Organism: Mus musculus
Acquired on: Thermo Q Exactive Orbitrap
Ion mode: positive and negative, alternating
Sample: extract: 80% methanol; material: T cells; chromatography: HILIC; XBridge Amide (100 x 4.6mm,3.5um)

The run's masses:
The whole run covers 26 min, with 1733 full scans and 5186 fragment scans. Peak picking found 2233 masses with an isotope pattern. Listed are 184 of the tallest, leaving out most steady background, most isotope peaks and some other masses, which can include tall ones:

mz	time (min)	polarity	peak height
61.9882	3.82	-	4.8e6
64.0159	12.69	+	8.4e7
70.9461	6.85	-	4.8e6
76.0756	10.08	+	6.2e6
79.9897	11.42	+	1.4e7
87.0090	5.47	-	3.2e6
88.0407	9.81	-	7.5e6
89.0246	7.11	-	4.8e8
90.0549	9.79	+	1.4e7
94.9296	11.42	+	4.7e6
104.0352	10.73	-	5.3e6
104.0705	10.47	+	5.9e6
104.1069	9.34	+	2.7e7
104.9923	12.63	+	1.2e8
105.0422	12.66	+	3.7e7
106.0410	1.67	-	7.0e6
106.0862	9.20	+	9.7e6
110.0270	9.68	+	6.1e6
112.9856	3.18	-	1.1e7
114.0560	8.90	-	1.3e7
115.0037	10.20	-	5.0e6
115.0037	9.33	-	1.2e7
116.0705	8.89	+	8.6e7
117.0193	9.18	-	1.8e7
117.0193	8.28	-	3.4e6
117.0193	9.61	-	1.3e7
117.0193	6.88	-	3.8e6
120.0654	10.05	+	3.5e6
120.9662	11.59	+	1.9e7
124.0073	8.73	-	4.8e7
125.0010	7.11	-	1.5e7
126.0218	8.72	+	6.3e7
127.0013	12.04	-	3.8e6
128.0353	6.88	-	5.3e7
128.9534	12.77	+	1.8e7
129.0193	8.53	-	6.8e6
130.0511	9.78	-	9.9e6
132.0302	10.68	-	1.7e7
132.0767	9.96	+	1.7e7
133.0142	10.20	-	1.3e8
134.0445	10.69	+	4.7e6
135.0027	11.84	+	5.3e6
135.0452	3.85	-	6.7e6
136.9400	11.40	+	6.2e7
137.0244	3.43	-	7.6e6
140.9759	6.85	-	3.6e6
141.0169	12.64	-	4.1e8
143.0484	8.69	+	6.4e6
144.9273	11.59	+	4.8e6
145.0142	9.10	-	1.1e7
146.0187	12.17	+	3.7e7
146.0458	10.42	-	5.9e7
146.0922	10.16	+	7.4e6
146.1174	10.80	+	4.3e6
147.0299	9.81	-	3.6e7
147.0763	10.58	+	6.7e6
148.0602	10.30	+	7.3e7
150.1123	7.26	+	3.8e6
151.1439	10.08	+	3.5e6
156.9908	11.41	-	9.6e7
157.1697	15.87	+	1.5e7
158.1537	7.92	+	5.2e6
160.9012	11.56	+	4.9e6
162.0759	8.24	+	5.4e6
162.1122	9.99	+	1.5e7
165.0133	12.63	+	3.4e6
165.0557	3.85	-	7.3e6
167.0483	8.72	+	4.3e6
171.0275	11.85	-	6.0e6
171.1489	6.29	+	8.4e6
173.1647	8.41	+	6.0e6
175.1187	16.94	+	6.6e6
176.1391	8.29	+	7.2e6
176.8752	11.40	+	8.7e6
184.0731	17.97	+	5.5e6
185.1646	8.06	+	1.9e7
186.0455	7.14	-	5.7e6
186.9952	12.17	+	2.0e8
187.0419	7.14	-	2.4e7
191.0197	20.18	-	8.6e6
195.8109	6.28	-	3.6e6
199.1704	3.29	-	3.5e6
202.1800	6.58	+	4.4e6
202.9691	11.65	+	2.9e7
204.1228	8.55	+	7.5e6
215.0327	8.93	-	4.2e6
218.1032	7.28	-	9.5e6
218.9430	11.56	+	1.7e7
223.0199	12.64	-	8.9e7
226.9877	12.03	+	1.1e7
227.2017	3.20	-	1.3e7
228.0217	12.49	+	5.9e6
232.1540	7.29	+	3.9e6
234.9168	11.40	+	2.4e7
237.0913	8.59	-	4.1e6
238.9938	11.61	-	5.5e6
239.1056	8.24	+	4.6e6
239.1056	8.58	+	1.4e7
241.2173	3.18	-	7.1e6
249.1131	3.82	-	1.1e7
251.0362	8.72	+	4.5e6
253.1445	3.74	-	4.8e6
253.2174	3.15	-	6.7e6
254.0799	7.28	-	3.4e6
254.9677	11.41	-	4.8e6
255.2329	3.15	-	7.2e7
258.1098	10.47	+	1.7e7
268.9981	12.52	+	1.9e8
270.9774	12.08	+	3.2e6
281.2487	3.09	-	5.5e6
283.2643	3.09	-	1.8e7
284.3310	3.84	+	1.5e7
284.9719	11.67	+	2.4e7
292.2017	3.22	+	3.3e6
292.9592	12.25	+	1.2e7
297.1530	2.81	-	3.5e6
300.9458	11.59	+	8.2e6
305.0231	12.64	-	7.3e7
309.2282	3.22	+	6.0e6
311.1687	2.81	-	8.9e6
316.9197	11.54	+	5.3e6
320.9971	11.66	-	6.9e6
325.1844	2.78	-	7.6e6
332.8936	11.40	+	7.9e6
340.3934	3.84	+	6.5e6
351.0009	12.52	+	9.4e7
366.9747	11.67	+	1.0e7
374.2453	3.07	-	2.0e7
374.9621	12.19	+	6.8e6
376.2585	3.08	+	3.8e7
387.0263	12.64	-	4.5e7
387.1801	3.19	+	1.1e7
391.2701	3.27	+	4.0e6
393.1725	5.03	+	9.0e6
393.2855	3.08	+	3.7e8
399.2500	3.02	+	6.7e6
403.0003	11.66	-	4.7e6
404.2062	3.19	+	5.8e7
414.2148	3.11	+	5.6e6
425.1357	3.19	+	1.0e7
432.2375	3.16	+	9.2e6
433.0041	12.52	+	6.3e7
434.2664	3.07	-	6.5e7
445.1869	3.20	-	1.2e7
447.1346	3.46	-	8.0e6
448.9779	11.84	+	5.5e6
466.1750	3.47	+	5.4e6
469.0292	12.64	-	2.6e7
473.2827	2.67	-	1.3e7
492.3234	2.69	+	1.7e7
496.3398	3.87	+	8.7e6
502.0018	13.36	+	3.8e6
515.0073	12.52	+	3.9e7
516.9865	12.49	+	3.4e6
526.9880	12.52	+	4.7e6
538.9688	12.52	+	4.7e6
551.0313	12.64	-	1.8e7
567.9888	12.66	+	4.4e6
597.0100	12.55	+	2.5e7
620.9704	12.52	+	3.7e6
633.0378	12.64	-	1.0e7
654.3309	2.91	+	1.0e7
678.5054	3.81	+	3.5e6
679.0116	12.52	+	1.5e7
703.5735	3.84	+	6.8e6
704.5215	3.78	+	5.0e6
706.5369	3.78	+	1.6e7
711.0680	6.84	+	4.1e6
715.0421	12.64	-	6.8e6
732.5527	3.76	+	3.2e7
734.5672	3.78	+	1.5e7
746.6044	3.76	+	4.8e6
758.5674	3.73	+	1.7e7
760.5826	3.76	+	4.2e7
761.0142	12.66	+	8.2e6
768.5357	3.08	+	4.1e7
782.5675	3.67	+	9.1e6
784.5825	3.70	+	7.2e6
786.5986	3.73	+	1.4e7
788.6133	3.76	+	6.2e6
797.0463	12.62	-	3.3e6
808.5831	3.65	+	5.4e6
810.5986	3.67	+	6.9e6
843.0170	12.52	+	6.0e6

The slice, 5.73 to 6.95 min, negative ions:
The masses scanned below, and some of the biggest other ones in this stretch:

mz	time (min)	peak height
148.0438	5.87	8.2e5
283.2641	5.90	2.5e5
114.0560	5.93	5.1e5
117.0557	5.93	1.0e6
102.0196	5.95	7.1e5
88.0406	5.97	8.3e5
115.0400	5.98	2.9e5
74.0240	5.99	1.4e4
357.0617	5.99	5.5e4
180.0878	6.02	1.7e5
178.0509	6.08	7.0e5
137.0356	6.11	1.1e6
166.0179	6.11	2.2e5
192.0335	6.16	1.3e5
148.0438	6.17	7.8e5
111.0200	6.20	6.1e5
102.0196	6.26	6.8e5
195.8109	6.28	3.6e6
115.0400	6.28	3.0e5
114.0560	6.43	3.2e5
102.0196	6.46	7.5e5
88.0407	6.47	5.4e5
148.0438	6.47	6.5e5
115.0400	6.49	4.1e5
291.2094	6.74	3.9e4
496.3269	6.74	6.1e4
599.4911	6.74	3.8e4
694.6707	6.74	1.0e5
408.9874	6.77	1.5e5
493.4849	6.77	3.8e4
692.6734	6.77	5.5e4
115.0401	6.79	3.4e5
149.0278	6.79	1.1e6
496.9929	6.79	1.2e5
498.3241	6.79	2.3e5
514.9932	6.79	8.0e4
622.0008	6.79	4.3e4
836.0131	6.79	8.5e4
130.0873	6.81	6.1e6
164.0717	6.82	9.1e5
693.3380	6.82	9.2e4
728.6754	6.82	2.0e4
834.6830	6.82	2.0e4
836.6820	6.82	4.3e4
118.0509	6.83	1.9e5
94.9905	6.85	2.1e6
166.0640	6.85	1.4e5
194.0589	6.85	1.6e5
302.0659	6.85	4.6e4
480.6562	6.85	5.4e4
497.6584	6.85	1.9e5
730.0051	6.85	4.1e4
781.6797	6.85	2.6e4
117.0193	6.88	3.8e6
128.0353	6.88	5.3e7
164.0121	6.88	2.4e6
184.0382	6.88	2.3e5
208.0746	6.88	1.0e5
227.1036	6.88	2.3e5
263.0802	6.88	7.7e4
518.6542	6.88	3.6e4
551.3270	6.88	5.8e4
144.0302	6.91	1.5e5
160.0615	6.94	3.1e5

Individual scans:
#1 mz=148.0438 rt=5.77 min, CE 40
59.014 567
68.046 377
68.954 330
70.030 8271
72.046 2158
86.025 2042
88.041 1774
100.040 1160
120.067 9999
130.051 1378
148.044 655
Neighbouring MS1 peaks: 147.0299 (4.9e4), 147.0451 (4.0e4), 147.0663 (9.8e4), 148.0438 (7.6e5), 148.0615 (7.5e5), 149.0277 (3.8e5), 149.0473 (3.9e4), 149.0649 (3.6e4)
Ion formula C5H10NO2S-; adduct and structure open. (p = 0.94). Class: Carboxylic acids and derivatives.
Peak assignments: 59.014 = C2H3O2- (C3H7NS lost); 70.030 = C3H4NO- (C2H6OS lost); 72.046 = C3H6NO- (C2H4OS lost); 86.025 = C3H4NO2- (C2H6S lost); 88.041 = C3H6NO2- (C2H4S lost); 100.040 = C4H6NO2- (CH4S lost); 148.044 = precursor

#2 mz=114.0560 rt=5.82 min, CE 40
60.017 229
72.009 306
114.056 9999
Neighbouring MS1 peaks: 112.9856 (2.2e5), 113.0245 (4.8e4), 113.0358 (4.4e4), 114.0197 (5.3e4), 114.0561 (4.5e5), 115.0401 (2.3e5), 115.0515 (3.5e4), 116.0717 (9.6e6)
C5H8NO2-; most likely C5H9NO2 as [M-H]-. No structure assigned. This scan alone may not settle the call. (p = 0.83).
Peak assignments: 72.009 = C2H2NO2- (C3H6 lost); 114.056 = precursor
Structure candidates for C5H9NO2 [M-H]-, most likely first: 4-methylazetidine-2-carboxylic acid, CC1CC(C(=O)O)N1, p=9%; 2-hydroxypent-4-enamide, C=CCC(O)C(N)=O, p=4%; Proline, O=C(O)C1CCCN1, p=4%; Allylglycine, C=CCC(N)C(=O)O, p=4%; something else, p=79%

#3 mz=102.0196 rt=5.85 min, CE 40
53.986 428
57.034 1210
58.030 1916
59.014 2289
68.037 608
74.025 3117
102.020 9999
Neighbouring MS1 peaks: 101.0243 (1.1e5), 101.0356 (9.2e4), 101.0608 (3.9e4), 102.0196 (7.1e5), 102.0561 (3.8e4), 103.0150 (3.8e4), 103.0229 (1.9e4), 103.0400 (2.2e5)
Tentatively N-formylglycine, O=CNCC(=O)O (C3H5NO3, [M-H]-). (p = 0.67).
Peak assignments: 58.030 = C2H4NO- (CO2 lost); 59.014 = C2H3O2- (HNCO lost); 74.025 = C2H4NO2- (CO lost); 102.020 = precursor
Structure candidates for C3H5NO3 [M-H]-, most likely first: N-formylglycine, O=CNCC(=O)O, p=67%; something else, p=33%

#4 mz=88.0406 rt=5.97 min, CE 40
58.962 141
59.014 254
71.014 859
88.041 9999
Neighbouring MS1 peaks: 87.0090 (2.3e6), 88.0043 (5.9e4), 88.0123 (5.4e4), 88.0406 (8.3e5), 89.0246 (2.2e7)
C3H6NO2-; most likely C3H7NO2 as [M-H]-. No structure assigned. (p = 0.71).
Peak assignments: 59.014 = C2H3O2- (CH3N lost); 71.014 = C3H3O2- (NH3 lost); 88.041 = precursor
Structure candidates for C3H7NO2 [M-H]-, most likely first: 3-amino-2-hydroxypropanal, NCC(O)C=O (in silico), p=7%; Alanine, CC(N)C(=O)O, p=6%; beta-Alanine, NCCC(=O)O, p=3%; something else, p=84%

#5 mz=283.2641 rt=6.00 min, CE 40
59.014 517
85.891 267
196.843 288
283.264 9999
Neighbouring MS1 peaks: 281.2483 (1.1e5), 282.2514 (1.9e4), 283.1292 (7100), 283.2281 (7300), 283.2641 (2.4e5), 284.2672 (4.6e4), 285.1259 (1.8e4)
C18H35O2-; most likely C18H36O2 as [M-H]-. No structure assigned.

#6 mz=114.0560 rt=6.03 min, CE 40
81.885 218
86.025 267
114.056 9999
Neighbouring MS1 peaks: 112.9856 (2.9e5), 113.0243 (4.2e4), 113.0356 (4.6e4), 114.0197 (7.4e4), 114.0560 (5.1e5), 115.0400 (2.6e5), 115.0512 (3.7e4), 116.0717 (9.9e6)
Ion formula C5H8NO2-; adduct and structure open. This scan alone may not settle the call. (p = 0.96).
Peak assignments: 86.025 = C3H4NO2- (C2H4 lost); 114.056 = precursor

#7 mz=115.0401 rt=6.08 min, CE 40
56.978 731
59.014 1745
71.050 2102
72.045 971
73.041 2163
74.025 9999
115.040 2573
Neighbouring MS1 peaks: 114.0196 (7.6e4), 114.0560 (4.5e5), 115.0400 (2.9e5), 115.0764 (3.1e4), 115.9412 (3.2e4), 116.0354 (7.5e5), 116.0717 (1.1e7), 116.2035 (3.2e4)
C5H7O3-; most likely C5H8O3 as [M-H]-. No structure assigned. Much of the strong signal is not assigned to this ion.

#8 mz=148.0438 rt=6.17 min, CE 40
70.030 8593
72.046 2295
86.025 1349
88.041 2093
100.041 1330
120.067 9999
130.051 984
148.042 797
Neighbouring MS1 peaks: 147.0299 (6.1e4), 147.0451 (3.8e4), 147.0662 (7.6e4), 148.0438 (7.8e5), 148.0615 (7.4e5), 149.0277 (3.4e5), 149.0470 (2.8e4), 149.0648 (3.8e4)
Ion formula C5H10NO2S-; adduct and structure open. (p = 0.94). Class: Carboxylic acids and derivatives.
Peak assignments: 70.030 = C3H4NO- (C2H6OS lost); 72.046 = C3H6NO- (C2H4OS lost); 86.025 = C3H4NO2- (C2H6S lost); 88.041 = C3H6NO2- (C2H4S lost); 100.041 = C4H6NO2- (CH4S lost); 148.042 = precursor

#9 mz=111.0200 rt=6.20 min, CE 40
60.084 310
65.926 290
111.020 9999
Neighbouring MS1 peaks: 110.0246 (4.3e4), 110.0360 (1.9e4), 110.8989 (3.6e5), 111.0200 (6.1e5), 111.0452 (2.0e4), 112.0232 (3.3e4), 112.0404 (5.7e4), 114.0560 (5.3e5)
Ion formula C4H3N2O2-; adduct and structure open. This scan alone may not settle the call.

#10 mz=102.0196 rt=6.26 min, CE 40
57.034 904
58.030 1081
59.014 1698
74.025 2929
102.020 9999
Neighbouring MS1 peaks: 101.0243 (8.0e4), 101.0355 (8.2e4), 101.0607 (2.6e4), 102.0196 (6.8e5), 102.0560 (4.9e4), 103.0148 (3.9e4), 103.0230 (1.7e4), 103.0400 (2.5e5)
Tentatively N-formylglycine, O=CNCC(=O)O (C3H5NO3, [M-H]-). (p = 0.68).
Peak assignments: 58.030 = C2H4NO- (CO2 lost); 59.014 = C2H3O2- (HNCO lost); 74.025 = C2H4NO2- (CO lost); 102.020 = precursor
Structure candidates for C3H5NO3 [M-H]-, most likely first: N-formylglycine, O=CNCC(=O)O, p=68%; something else, p=32%

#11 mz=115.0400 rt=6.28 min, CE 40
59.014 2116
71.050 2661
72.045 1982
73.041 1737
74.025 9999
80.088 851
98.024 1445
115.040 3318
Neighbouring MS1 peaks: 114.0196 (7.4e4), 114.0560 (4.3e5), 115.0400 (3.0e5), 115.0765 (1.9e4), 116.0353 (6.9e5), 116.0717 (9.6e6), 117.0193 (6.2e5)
C5H7O3-; most likely C5H8O3 as [M-H]-. No structure assigned. Much of the strong signal is not assigned to this ion.

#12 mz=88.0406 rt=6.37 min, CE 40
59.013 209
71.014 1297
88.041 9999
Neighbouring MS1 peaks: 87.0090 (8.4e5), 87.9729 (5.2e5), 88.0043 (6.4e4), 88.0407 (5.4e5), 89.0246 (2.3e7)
Tentatively Alanine, CC(N)C(=O)O or a related isomer (C3H7NO2, [M-H]-). (p = 0.53) Class: Carboxylic acids and derivatives. The spectrum may be mixed.
Peak assignments: 59.013 = C2H3O2- (CH3N lost); 71.014 = C3H3O2- (NH3 lost); 88.041 = precursor
Structure candidates for C3H7NO2 [M-H]-, most likely first: Alanine, CC(N)C(=O)O, p=41%; beta-Alanine, NCCC(=O)O, p=6%; something else, p=53%

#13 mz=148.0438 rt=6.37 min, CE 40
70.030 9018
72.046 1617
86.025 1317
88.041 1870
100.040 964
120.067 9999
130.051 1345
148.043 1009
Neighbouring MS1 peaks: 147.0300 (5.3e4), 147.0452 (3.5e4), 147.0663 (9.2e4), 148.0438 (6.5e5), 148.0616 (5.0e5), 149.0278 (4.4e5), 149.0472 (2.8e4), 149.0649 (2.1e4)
Ion formula C5H10NO2S-; adduct and structure open. (p = 0.94).
Peak assignments: 70.030 = C3H4NO- (C2H6OS lost); 72.046 = C3H6NO- (C2H4OS lost); 86.025 = C3H4NO2- (C2H6S lost); 88.041 = C3H6NO2- (C2H4S lost); 100.040 = C4H6NO2- (CH4S lost); 148.043 = precursor

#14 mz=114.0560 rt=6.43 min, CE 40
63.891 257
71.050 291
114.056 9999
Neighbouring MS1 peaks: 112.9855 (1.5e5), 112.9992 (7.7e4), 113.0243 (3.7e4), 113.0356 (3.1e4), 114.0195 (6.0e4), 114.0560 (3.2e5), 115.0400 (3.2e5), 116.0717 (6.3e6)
C5H8NO2-; most likely C5H9NO2 as [M-H]-. No structure assigned. This scan alone may not settle the call. (p = 0.82).
Peak assignments: 71.050 = C4H7O- (HNCO lost); 114.056 = precursor

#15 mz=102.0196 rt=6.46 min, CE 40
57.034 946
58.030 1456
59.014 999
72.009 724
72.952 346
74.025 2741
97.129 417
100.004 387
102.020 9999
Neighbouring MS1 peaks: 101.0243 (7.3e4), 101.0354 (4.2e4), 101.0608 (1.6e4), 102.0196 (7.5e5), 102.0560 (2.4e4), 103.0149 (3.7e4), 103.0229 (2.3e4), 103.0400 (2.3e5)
Tentatively N-formylglycine, O=CNCC(=O)O (C3H5NO3, [M-H]-). (p = 0.67). Class: Carboxylic acids and derivatives.
Peak assignments: 58.030 = C2H4NO- (CO2 lost); 59.014 = C2H3O2- (HNCO lost); 72.009 = C2H2NO2- (CH2O lost); 74.025 = C2H4NO2- (CO lost); 102.020 = precursor
Structure candidates for C3H5NO3 [M-H]-, most likely first: N-formylglycine, O=CNCC(=O)O, p=67%; something else, p=33%

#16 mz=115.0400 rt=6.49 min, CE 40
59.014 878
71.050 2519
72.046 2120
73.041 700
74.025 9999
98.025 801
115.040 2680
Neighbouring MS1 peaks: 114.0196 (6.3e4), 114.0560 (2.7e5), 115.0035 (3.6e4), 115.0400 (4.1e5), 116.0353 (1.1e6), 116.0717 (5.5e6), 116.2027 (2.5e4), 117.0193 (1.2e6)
C5H7O3-; most likely C5H8O3 as [M-H]-. No structure assigned. Much of the strong signal is not assigned to this ion.

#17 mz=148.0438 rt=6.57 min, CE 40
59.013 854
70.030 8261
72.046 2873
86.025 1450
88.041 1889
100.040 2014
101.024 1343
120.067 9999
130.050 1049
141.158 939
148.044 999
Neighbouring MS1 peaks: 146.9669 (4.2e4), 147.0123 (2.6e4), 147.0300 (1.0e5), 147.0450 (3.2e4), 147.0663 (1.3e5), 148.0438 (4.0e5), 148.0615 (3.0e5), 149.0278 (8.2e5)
Ion formula C5H10NO2S-; adduct and structure open. (p = 0.94). Class: Carboxylic acids and derivatives.
Peak assignments: 59.013 = C2H3O2- (C3H7NS lost); 70.030 = C3H4NO- (C2H6OS lost); 72.046 = C3H6NO- (C2H4OS lost); 86.025 = C3H4NO2- (C2H6S lost); 88.041 = C3H6NO2- (C2H4S lost); 100.040 = C4H6NO2- (CH4S lost); 148.044 = precursor

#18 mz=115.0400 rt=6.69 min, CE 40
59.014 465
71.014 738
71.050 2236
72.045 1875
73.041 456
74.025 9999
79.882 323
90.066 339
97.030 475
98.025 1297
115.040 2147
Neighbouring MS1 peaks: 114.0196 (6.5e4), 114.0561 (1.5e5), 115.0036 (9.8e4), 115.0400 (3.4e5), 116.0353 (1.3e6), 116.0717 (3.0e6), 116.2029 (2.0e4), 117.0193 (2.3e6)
C5H7O3-; most likely C5H8O3 as [M-H]-. No structure assigned. Much of the strong signal is not assigned to this ion.

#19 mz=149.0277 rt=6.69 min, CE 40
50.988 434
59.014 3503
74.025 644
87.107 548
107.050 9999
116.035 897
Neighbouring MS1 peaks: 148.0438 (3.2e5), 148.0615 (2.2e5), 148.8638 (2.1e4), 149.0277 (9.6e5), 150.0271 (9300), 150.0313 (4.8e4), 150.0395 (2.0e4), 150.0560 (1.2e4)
Best ion formula, uncertain: C5H9O3S-. Much of the strong signal is not assigned to this ion.

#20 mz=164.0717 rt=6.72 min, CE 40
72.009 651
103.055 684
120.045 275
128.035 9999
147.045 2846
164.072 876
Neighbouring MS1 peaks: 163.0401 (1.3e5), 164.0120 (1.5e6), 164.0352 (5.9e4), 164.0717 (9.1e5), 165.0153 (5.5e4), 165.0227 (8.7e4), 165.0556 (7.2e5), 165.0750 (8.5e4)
[M-H]- of C9H11NO2: Phenylalanine, NC(Cc1ccccc1)C(=O)O. Much of the strong signal is not assigned to this ion. The spectrum may be mixed.

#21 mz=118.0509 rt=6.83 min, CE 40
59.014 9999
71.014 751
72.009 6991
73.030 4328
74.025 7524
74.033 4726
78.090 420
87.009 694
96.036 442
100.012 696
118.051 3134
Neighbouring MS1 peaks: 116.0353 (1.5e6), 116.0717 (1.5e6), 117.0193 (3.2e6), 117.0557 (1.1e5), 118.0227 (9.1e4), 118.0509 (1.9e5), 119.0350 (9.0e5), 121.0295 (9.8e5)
C4H8NO3-; most likely C4H9NO3 as [M-H]-. No structure assigned. This scan alone may not settle the call. (p = 0.92).
Peak assignments: 59.014 = C2H3O2- (C2H5NO lost); 71.014 = C3H3O2- (CH5NO lost); 72.009 = C2H2NO2- (C2H6O lost); 73.030 = C3H5O2- (CH3NO lost); 74.025 = C2H4NO2- (C2H4O lost); 87.009 = C3H3O3- (CH5N lost); 118.051 = precursor
Structure candidates for C4H9NO3 [M-H]-, most likely first: 2,3-dihydroxybutanamide, CC(O)C(O)C(N)=O, p=38%; threonine, CC(O)C(N)C(=O)O, p=27%; something else, p=35%

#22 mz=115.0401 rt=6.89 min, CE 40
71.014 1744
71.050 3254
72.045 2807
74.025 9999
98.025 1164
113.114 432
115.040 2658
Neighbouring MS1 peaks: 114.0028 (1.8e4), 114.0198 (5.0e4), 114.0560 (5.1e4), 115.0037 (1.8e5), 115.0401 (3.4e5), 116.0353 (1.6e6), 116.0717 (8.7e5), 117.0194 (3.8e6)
C5H7O3-; most likely C5H8O3 as [M-H]-. No structure assigned. Much of the strong signal is not assigned to this ion.

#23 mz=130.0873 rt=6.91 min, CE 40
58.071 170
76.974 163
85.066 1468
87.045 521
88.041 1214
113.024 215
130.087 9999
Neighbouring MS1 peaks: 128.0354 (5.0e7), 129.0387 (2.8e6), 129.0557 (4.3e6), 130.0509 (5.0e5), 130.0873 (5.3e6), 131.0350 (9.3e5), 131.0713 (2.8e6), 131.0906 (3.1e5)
Ion formula C6H12NO2-; adduct and structure open. This scan alone may not settle the call. (p = 0.96).
Peak assignments: 85.066 = C5H9O- (CH3NO lost); 87.045 = C4H7O2- (C2H5N lost); 88.041 = C3H6NO2- (C3H6 lost); 130.087 = precursor

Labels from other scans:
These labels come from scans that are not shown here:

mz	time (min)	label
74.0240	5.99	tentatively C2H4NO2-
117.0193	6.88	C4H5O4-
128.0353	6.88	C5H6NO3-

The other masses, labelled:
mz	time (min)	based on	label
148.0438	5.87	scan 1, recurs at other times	C5H10NO2S- (perhaps background, or a peak's tail)
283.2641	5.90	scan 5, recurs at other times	probably C18H36O2 [M-H]- (perhaps background, or a peak's tail)
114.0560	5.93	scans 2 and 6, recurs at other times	probably C5H9NO2 [M-H]- (perhaps background, or a peak's tail)
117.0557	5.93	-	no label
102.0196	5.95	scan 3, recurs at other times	tentatively N-formylglycine, C3H5NO3 [M-H]- (perhaps background, or a peak's tail)
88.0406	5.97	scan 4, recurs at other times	probably C3H7NO2 [M-H]- (perhaps background, or a peak's tail)
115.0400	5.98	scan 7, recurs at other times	probably C5H8O3 [M-H]- (the spectrum may be mixed) (perhaps background, or a peak's tail)
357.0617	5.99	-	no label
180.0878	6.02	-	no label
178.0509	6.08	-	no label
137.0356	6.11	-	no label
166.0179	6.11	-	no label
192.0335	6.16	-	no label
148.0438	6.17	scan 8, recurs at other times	C5H10NO2S- (perhaps background, or a peak's tail)
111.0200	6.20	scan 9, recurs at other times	probably C4H3N2O2- (perhaps background, or a peak's tail)
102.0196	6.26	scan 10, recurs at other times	tentatively N-formylglycine, C3H5NO3 [M-H]- (perhaps background, or a peak's tail)
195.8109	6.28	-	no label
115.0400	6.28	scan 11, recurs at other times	probably C5H8O3 [M-H]- (the spectrum may be mixed) (perhaps background, or a peak's tail)
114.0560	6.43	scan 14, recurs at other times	probably C5H9NO2 [M-H]- (perhaps background, or a peak's tail)
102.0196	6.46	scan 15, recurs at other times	tentatively N-formylglycine, C3H5NO3 [M-H]- (perhaps background, or a peak's tail)
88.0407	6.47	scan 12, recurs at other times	tentatively Alanine or an isomer, C3H7NO2 [M-H]- (the spectrum may be mixed) (perhaps background, or a peak's tail)
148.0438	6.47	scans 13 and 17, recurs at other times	C5H10NO2S- (perhaps background, or a peak's tail)
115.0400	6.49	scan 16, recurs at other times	probably C5H8O3 [M-H]- (the spectrum may be mixed) (perhaps background, or a peak's tail)
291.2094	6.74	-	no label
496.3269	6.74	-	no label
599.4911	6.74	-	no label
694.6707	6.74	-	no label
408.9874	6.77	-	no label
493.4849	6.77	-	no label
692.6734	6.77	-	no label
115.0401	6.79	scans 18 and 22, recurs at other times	probably C5H8O3 [M-H]- (the spectrum may be mixed) (perhaps background, or a peak's tail)
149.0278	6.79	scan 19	tentatively C5H9O3S- (the spectrum may be mixed)
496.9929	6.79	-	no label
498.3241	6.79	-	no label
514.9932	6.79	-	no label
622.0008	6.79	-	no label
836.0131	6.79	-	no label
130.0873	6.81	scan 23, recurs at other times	probably C6H12NO2- (perhaps background, or a peak's tail)
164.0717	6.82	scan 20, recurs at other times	likely Phenylalanine, C9H11NO2 [M-H]- (the spectrum may be mixed) (perhaps background, or a peak's tail)
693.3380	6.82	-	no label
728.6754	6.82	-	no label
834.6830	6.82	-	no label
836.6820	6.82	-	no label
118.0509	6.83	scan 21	probably C4H9NO3 [M-H]-
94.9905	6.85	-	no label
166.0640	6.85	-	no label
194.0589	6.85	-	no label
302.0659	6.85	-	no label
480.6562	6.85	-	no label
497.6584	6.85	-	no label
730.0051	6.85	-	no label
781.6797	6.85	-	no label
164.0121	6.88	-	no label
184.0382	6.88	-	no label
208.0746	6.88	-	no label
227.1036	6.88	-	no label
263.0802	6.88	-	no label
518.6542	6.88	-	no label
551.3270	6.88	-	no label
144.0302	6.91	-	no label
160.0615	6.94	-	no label